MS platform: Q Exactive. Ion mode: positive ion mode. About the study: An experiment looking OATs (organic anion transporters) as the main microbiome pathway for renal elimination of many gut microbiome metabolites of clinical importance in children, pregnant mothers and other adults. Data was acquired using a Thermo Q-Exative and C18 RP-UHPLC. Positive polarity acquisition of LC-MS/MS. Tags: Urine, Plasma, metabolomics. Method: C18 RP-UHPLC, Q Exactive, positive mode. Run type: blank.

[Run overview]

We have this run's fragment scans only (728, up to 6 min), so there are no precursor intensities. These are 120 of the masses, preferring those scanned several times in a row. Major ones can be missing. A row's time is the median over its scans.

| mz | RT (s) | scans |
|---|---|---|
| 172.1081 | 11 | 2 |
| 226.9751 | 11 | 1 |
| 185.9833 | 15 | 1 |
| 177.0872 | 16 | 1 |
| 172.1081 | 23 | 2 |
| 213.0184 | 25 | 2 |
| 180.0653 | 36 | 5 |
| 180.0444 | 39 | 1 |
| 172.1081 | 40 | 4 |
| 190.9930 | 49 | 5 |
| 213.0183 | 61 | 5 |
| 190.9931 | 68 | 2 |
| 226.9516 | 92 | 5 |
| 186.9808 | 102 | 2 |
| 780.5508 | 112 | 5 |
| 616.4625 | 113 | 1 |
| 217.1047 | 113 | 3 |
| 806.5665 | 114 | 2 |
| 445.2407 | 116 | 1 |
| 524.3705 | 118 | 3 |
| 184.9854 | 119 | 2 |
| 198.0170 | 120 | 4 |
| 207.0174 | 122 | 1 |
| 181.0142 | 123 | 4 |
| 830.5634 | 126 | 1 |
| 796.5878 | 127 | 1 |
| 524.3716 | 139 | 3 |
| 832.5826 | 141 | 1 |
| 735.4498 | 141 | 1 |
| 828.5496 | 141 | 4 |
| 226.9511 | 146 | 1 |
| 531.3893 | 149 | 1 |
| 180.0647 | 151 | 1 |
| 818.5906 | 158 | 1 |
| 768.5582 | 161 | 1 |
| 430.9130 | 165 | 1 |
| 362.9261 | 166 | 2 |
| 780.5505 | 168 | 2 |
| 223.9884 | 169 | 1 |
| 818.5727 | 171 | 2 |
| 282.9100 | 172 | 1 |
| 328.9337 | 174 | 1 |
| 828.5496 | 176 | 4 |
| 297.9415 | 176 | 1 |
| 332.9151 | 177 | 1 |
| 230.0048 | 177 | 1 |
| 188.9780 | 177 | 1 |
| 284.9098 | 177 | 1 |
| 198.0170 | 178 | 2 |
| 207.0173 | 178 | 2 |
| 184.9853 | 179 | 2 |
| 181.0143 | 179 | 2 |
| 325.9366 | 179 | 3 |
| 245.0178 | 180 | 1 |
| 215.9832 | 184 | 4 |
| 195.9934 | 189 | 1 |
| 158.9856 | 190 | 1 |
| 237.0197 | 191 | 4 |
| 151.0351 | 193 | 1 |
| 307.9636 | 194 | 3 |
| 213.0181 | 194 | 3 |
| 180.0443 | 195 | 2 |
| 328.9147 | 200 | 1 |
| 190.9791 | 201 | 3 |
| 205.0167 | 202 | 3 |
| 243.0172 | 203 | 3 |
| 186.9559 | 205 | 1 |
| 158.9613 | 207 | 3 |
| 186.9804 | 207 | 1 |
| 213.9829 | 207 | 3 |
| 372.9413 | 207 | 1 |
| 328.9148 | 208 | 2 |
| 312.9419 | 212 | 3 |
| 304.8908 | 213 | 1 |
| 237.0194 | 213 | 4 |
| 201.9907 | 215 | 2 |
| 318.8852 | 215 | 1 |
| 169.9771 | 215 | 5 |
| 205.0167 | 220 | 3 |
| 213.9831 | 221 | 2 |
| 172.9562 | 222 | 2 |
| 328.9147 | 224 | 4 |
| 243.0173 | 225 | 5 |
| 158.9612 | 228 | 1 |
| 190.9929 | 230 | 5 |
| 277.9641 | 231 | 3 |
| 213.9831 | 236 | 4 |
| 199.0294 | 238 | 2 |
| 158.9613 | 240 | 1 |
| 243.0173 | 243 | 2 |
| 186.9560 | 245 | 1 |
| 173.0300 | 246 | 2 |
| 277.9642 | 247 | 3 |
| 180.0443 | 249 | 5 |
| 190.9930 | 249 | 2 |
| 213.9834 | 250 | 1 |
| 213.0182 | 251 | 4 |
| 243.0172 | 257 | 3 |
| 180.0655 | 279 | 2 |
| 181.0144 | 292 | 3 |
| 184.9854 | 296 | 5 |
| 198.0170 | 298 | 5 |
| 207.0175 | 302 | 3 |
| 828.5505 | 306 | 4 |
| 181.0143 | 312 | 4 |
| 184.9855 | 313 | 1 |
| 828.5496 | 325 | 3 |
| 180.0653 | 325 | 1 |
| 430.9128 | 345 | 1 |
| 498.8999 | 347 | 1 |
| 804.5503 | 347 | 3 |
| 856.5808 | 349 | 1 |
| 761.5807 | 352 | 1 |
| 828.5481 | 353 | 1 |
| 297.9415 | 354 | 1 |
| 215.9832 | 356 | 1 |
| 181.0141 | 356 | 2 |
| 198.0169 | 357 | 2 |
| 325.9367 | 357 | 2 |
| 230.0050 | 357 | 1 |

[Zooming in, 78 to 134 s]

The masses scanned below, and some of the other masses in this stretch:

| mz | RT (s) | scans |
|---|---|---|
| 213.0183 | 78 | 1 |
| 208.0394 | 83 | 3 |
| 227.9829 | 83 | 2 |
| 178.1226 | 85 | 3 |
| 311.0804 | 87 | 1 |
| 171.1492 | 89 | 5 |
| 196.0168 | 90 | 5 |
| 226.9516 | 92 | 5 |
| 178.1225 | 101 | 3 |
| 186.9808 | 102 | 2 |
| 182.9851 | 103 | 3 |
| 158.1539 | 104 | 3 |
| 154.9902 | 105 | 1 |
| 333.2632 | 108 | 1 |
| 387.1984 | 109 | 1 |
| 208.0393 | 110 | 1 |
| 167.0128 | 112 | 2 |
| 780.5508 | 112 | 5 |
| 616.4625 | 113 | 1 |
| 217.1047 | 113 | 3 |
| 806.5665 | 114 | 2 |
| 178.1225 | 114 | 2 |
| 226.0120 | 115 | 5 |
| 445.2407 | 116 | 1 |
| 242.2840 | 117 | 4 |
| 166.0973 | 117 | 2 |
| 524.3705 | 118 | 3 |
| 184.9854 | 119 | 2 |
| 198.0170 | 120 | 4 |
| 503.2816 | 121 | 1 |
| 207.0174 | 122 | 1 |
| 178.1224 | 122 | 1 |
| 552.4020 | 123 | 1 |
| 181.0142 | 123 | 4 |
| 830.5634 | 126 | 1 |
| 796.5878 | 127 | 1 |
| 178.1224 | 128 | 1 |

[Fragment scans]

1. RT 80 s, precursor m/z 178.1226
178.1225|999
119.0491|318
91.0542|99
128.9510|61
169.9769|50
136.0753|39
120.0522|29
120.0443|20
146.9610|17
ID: The ion is C11H16NO+.
Ranked candidates for C11H16NO [M]+: 0.24 (2-formylphenyl)methyl-trimethylazanium, C[N+](C)(C)Cc1ccccc1C=O | 0.14 trimethyl(phenacyl)azanium, C[N+](C)(C)CC(=O)c1ccccc1 | 0.10 (3-formylphenyl)methyl-trimethylazanium, C[N+](C)(C)Cc1cccc(C=O)c1 | 0.06 (4-formylphenyl)methyl-trimethylazanium, C[N+](C)(C)Cc1ccc(C=O)cc1 | 0.46 something else
Peaks: 178.1225 C11H16NO+ precursor | 136.0753 C8H10NO+ (C3H6 lost) | 120.0443 C7H6NO+ (C4H10 lost) | 119.0491 C8H7O+ (C3H9N lost) | 91.0542 C7H7+ (C4H9NO lost)

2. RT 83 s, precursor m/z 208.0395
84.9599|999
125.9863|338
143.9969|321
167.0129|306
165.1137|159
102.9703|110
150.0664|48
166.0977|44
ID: Likely calcium adduct ion: CaC7H10N3O2+.

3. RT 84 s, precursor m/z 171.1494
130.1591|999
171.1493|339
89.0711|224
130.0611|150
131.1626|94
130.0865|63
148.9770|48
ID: Tentative composition C9H19N2O+. This scan alone may not settle the call. Much of the strong signal is not assigned to this ion.

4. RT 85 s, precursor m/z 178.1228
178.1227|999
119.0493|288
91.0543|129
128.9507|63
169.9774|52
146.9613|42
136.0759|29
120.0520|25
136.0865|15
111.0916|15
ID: The ion is C11H16NO+.
Ranked candidates for C11H16NO [M]+: 0.24 (2-formylphenyl)methyl-trimethylazanium, C[N+](C)(C)Cc1ccccc1C=O | 0.14 trimethyl(phenacyl)azanium, C[N+](C)(C)CC(=O)c1ccccc1 | 0.10 (3-formylphenyl)methyl-trimethylazanium, C[N+](C)(C)Cc1cccc(C=O)c1 | 0.06 (4-formylphenyl)methyl-trimethylazanium, C[N+](C)(C)Cc1ccc(C=O)cc1 | 0.46 something else
Peaks: 178.1227 C11H16NO+ precursor | 136.0759 C8H10NO+ (C3H6 lost) | 119.0493 C8H7O+ (C3H9N lost) | 91.0543 C7H7+ (C4H9NO lost)

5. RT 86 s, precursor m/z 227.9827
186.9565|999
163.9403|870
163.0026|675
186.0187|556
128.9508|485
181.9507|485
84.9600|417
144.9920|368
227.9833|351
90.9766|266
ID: Likely inorganic or metal-containing ion.

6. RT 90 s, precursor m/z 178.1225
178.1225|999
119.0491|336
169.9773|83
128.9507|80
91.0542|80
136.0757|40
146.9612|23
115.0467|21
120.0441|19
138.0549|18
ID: The ion is C11H16NO+.
Ranked candidates for C11H16NO [M]+: 0.24 (2-formylphenyl)methyl-trimethylazanium, C[N+](C)(C)Cc1ccccc1C=O | 0.14 trimethyl(phenacyl)azanium, C[N+](C)(C)CC(=O)c1ccccc1 | 0.10 (3-formylphenyl)methyl-trimethylazanium, C[N+](C)(C)Cc1cccc(C=O)c1 | 0.06 (4-formylphenyl)methyl-trimethylazanium, C[N+](C)(C)Cc1ccc(C=O)cc1 | 0.46 something else
Peaks: 178.1225 C11H16NO+ precursor | 136.0757 C8H10NO+ (C3H6 lost) | 120.0441 C7H6NO+ (C4H10 lost) | 119.0491 C8H7O+ (C3H9N lost) | 91.0542 C7H7+ (C4H9NO lost)

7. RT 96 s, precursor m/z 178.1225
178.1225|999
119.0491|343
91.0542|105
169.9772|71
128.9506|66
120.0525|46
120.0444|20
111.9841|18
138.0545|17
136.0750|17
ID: The ion is C11H16NO+.
Peaks: 178.1225 C11H16NO+ precursor | 136.0750 C8H10NO+ (C3H6 lost) | 120.0444 C7H6NO+ (C4H10 lost) | 119.0491 C8H7O+ (C3H9N lost) | 91.0542 C7H7+ (C4H9NO lost)

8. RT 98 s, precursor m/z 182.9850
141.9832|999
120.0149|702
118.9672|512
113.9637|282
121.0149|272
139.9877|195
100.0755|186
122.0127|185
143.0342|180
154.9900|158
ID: Likely inorganic or metal-containing ion. This scan alone may not settle the call.

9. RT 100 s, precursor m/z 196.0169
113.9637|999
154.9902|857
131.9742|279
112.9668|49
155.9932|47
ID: Likely inorganic or metal-containing ion.

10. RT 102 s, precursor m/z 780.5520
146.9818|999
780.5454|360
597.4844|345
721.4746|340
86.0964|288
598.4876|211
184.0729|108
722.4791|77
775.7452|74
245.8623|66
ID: Likely formula C42H80NO8P ([M+Na]+, ion C42H80NNaO8P+). Likely class: Glycerophospholipids.
Peaks: 780.5454 C42H80NNaO8P+ precursor | 721.4746 C39H71NaO8P+ (C3H9N lost) | 146.9818 C2H5NaO4P+ | 86.0964 C5H12N+

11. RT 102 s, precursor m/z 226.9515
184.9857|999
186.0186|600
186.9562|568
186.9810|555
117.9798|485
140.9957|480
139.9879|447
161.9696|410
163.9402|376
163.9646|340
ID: Likely salt cluster ion.

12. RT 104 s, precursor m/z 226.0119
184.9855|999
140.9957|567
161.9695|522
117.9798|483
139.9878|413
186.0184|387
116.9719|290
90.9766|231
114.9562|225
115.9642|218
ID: Likely inorganic or metal-containing ion.

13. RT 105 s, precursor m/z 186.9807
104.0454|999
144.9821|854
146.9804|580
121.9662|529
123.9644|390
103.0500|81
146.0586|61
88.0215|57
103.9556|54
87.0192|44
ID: Likely inorganic or metal-containing ion.

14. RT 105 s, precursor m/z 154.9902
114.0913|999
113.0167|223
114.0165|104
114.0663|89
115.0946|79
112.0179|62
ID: Likely iron adduct ion: FeC4H7N2O+. This scan alone may not settle the call.

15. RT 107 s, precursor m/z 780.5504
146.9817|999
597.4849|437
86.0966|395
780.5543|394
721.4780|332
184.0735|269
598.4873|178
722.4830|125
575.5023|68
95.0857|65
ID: Likely formula C42H80NO8P ([M+Na]+, ion C42H80NNaO8P+).
Peaks: 780.5543 C42H80NNaO8P+ precursor | 721.4780 C39H71NaO8P+ (C3H9N lost) | 146.9817 C2H5NaO4P+ | 95.0857 C7H11+ | 86.0966 C5H12N+

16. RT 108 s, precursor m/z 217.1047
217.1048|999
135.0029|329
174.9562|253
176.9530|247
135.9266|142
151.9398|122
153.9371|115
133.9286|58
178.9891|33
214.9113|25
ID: Likely inorganic or metal-containing ion.

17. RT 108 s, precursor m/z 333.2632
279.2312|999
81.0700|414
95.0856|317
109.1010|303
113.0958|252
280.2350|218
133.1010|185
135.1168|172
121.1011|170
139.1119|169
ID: Likely formula C18H36O5 ([M+H]+, ion C18H37O5+). Likely class: Fatty Acyls.
Ranked candidates for C18H36O5 [M+H]+: 0.09 9,11,12-trihydroxyoctadecanoic acid, CCCCCCC(O)C(O)CC(O)CCCCCCCC(=O)O | 0.06 10,11,12-trihydroxyoctadecanoic acid, CCCCCCC(O)C(O)C(O)CCCCCCCCC(=O)O | 0.05 9,10,12-trihydroxyoctadecanoic acid, CCCCCCC(O)CC(O)C(O)CCCCCCCC(=O)O | 0.80 something else
Peaks: 279.2312 C18H31O2+ (3 H2O lost) | 139.1119 C9H15O+ | 135.1168 C10H15+ | 133.1010 C10H13+ | 121.1011 C9H13+ | 113.0958 C7H13O+ | 109.1010 C8H13+ | 95.0856 C7H11+ | 81.0700 C6H9+

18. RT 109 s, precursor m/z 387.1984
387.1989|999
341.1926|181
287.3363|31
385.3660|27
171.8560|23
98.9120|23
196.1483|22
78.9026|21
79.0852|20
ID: Mass differences fit CH2O2 to 341.1926. Formula candidates: C23H31O3S+, score 0.12.

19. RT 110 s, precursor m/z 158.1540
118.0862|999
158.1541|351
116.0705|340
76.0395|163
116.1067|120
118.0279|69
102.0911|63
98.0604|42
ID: Likely formula C9H19NO ([M+H]+, ion C9H20NO+). Much of the strong signal is not assigned to this ion.

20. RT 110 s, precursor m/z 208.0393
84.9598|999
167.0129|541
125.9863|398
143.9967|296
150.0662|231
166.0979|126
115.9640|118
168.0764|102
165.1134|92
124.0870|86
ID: Likely calcium adduct ion: CaC7H10N3O2+.

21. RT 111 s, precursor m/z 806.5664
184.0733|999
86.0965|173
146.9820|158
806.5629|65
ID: Lipid PC 38:6 (C46H80NO8P, [M+H]+); chains and positions are not fixed.
Peaks: 806.5629 C46H81NO8P+ precursor | 184.0733 C5H15NO4P+ | 86.0965 C5H12N+

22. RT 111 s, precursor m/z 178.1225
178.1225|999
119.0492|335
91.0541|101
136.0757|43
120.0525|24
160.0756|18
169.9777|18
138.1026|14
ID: The ion is C11H16NO+.
Ranked candidates for C11H16NO [M]+: 0.24 (2-formylphenyl)methyl-trimethylazanium, C[N+](C)(C)Cc1ccccc1C=O | 0.14 trimethyl(phenacyl)azanium, C[N+](C)(C)CC(=O)c1ccccc1 | 0.10 (3-formylphenyl)methyl-trimethylazanium, C[N+](C)(C)Cc1cccc(C=O)c1 | 0.06 (4-formylphenyl)methyl-trimethylazanium, C[N+](C)(C)Cc1ccc(C=O)cc1 | 0.46 something else
Peaks: 178.1225 C11H16NO+ precursor | 136.0757 C8H10NO+ (C3H6 lost) | 119.0492 C8H7O+ (C3H9N lost) | 91.0541 C7H7+ (C4H9NO lost)

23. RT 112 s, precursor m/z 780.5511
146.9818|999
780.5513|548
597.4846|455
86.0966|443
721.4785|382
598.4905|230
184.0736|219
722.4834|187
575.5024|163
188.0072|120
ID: Likely formula C42H80NO8P ([M+Na]+, ion C42H80NNaO8P+). Likely class: Glycerophospholipids.
Peaks: 780.5513 C42H80NNaO8P+ precursor | 721.4785 C39H71NaO8P+ (C3H9N lost) | 598.4905 C33H70NNaO4P+ (C9H10O4 lost) | 146.9818 C2H5NaO4P+ | 86.0966 C5H12N+

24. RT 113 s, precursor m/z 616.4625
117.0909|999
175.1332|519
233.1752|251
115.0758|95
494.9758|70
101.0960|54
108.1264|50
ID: [M+NH4]+ of C30H62O11: PPG (10), CC(O)COC(C)COC(C)COC(C)COC(C)COC(C)COC(C)COC(C)COC(C)COC(C)CO, or an isomer much like it. Likely class: Organooxygen compounds.
Ranked candidates for C30H62O11 [M+NH4]+: 0.47 PPG (10), CC(O)COC(C)COC(C)COC(C)COC(C)COC(C)COC(C)COC(C)COC(C)COC(C)CO | 0.10 CC(O)COC(C)COC(C)COC(C)COC(C)COCC(C)OCC(C)OCC(C)OCC(C)OCC(C)O | 0.43 something else
Peaks: 233.1752 C12H25O4+ | 175.1332 C9H19O3+ | 117.0909 C6H13O2+ | 115.0758 C6H11O2+ | 101.0960 C6H13O+

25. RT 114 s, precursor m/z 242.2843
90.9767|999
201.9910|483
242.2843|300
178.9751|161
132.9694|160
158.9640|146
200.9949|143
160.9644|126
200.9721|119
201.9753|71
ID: Tentative composition C16H36N+. Much of the strong signal is not assigned to this ion.

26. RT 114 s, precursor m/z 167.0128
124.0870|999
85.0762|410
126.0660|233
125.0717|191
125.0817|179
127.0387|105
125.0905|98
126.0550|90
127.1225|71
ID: No confident match or formula.

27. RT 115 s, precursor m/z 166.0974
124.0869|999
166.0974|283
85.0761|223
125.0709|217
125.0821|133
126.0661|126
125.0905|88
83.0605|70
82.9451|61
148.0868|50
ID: The ion is C8H12N3O+.
Peaks: 166.0974 C8H12N3O+ precursor | 148.0868 C8H10N3+ (H2O lost) | 126.0661 C5H8N3O+ (C3H4 lost) | 125.0709 C6H9N2O+ (C2H3N lost) | 124.0869 C6H10N3+ (C2H2O lost) | 85.0761 C4H9N2+ (C4H3NO lost) | 83.0605 C4H7N2+ (C4H5NO lost)

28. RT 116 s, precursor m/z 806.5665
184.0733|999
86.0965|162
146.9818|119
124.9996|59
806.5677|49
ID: Lipid PC 38:6 (C46H80NO8P, [M+H]+); chains and positions are not fixed.
Peaks: 806.5677 C46H81NO8P+ precursor | 184.0733 C5H15NO4P+ | 124.9996 C2H6O4P+ | 86.0965 C5H12N+

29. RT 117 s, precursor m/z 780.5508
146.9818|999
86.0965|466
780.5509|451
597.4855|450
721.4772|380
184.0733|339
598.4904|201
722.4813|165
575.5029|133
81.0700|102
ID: Likely formula C42H80NO8P ([M+Na]+, ion C42H80NNaO8P+). Likely class: Glycerophospholipids.
Peaks: 780.5509 C42H80NNaO8P+ precursor | 721.4772 C39H71NaO8P+ (C3H9N lost) | 146.9818 C2H5NaO4P+ | 86.0965 C5H12N+ | 81.0700 C6H9+

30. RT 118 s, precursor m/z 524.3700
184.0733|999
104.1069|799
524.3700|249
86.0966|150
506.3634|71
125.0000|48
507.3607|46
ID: lysophosphatidylcholine; LPC 18:0; C26H54NO7P; [M+H]+.
Peaks: 524.3700 C26H55NO7P+ precursor | 184.0733 C5H15NO4P+ | 125.0000 C2H6O4P+ | 104.1069 C5H14NO+ | 86.0966 C5H12N+

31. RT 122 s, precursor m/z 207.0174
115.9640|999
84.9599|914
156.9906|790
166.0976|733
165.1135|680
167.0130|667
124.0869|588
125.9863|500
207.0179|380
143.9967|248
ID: Unknown.

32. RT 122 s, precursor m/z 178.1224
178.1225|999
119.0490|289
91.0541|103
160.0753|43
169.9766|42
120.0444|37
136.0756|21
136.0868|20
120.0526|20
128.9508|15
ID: The ion is C11H16NO+.
Ranked candidates for C11H16NO [M]+: 0.24 (2-formylphenyl)methyl-trimethylazanium, C[N+](C)(C)Cc1ccccc1C=O | 0.14 trimethyl(phenacyl)azanium, C[N+](C)(C)CC(=O)c1ccccc1 | 0.10 (3-formylphenyl)methyl-trimethylazanium, C[N+](C)(C)Cc1cccc(C=O)c1 | 0.06 (4-formylphenyl)methyl-trimethylazanium, C[N+](C)(C)Cc1ccc(C=O)cc1 | 0.46 something else
Peaks: 178.1225 C11H16NO+ precursor | 136.0756 C8H10NO+ (C3H6 lost) | 120.0444 C7H6NO+ (C4H10 lost) | 119.0490 C8H7O+ (C3H9N lost) | 91.0541 C7H7+ (C4H9NO lost)

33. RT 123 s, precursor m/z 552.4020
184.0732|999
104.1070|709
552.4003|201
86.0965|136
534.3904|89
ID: LPC 20:0, C28H58NO7P, [M+H]+; lysophosphatidylcholine by its class-specific fragments.
Peaks: 552.4003 C28H59NO7P+ precursor | 534.3904 C28H57NO6P+ (H2O lost) | 184.0732 C5H15NO4P+ | 104.1070 C5H14NO+ | 86.0965 C5H12N+

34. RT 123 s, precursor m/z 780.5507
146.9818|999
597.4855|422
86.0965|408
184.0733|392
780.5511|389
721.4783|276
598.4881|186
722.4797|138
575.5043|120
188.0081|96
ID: Likely formula C42H80NO8P ([M+Na]+, ion C42H80NNaO8P+). Likely class: Glycerophospholipids.
Peaks: 780.5511 C42H80NNaO8P+ precursor | 721.4783 C39H71NaO8P+ (C3H9N lost) | 575.5043 C37H67O4+ | 188.0081 C4H8NNaO4P+ | 146.9818 C2H5NaO4P+ | 86.0965 C5H12N+

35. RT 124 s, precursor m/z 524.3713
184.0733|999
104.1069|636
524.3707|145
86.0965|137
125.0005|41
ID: lysophosphatidylcholine; LPC 18:0; C26H54NO7P; [M+H]+.
Peaks: 524.3707 C26H55NO7P+ precursor | 184.0733 C5H15NO4P+ | 125.0005 C2H6O4P+ | 104.1069 C5H14NO+ | 86.0965 C5H12N+

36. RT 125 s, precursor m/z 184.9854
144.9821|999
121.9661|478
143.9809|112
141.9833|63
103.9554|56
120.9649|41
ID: Likely inorganic or metal-containing ion.

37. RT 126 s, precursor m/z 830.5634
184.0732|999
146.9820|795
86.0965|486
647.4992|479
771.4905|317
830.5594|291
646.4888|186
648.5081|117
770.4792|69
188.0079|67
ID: The ion is C46H82NNaO8P+. Likely class: Glycerophospholipids.
Peaks: 830.5594 C46H82NNaO8P+ precursor | 771.4905 C43H73NaO8P+ (C3H9N lost) | 648.5081 C37H72NNaO4P+ (C9H10O4 lost) | 188.0079 C4H8NNaO4P+ | 146.9820 C2H5NaO4P+ | 86.0965 C5H12N+

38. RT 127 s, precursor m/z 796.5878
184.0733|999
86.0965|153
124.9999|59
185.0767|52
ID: Likely formula C45H82NO8P ([M+H]+, ion C45H83NO8P+). Likely class: Glycerophospholipids.
Peaks: 184.0733 C5H15NO4P+ | 124.9999 C2H6O4P+ | 86.0965 C5H12N+

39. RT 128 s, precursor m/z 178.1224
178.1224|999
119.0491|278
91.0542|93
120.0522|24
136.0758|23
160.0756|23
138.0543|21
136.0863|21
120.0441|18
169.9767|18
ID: The ion is C11H16NO+.
Peaks: 178.1224 C11H16NO+ precursor | 136.0758 C8H10NO+ (C3H6 lost) | 120.0441 C7H6NO+ (C4H10 lost) | 119.0491 C8H7O+ (C3H9N lost) | 91.0542 C7H7+ (C4H9NO lost)

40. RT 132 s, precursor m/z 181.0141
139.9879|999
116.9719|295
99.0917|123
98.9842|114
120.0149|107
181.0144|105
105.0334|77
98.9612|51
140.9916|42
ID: Likely nickel adduct ion: NiC6H9N3+.

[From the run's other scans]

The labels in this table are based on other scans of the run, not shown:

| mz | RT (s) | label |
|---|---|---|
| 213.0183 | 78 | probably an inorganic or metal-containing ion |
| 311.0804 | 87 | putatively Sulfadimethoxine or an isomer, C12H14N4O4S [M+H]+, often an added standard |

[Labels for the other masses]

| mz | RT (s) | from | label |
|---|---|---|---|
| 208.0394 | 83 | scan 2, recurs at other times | probably a calcium adduct ion (perhaps background, or a peak's tail) |
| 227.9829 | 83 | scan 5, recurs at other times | probably an inorganic or metal-containing ion (perhaps background, or a peak's tail) |
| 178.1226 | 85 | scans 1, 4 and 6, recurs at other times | C11H16NO+ (perhaps background, or a peak's tail) |
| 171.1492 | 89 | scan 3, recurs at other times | tentatively C9H19N2O+ (the spectrum may be mixed) (perhaps background, or a peak's tail) |
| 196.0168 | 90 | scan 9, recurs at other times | probably an inorganic or metal-containing ion (perhaps background, or a peak's tail) |
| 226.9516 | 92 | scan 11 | probably a salt cluster ion |
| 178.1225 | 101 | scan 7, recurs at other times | C11H16NO+ (perhaps background, or a peak's tail) |
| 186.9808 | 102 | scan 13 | probably an inorganic or metal-containing ion |
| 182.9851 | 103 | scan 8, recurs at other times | probably an inorganic or metal-containing ion (perhaps background, or a peak's tail) |
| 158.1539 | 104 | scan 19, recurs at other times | probably C9H19NO [M+H]+ (the spectrum may be mixed) (perhaps background, or a peak's tail) |
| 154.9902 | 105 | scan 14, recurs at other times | probably an iron adduct ion (perhaps background, or a peak's tail) |
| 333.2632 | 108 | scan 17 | probably C18H36O5 [M+H]+ |
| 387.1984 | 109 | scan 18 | no label |
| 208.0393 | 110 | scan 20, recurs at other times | probably a calcium adduct ion (perhaps background, or a peak's tail) |
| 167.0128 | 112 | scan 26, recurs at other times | no label (perhaps background, or a peak's tail) |
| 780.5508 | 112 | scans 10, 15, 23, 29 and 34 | probably C42H80NO8P [M+Na]+ |
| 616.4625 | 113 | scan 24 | PPG (10) or an isomer, C30H62O11 [M+NH4]+, usually a lab contaminant |
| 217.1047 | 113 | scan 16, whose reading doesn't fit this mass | no label |
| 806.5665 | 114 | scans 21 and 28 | PC 38:6, C46H80NO8P [M+H]+ |
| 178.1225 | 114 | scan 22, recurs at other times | C11H16NO+ (perhaps background, or a peak's tail) |
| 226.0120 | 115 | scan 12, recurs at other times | probably an inorganic or metal-containing ion (perhaps background, or a peak's tail) |
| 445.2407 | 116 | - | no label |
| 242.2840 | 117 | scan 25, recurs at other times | tentatively C16H36N+ (the spectrum may be mixed) (perhaps background, or a peak's tail) |
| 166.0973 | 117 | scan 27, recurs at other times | C8H12N3O+ (perhaps background, or a peak's tail) |
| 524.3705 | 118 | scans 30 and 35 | LPC 18:0, C26H54NO7P [M+H]+ |
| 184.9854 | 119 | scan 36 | probably an inorganic or metal-containing ion |
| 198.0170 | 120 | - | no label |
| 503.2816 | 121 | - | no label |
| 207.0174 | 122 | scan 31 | no label |
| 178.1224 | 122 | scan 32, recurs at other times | C11H16NO+ (perhaps background, or a peak's tail) |
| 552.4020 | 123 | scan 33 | LPC 20:0, C28H58NO7P [M+H]+ |
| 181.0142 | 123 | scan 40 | probably a nickel adduct ion |
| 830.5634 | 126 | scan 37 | C46H82NNaO8P+ |
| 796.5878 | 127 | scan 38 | probably C45H82NO8P [M+H]+ |
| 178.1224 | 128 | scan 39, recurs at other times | C11H16NO+ (perhaps background, or a peak's tail) |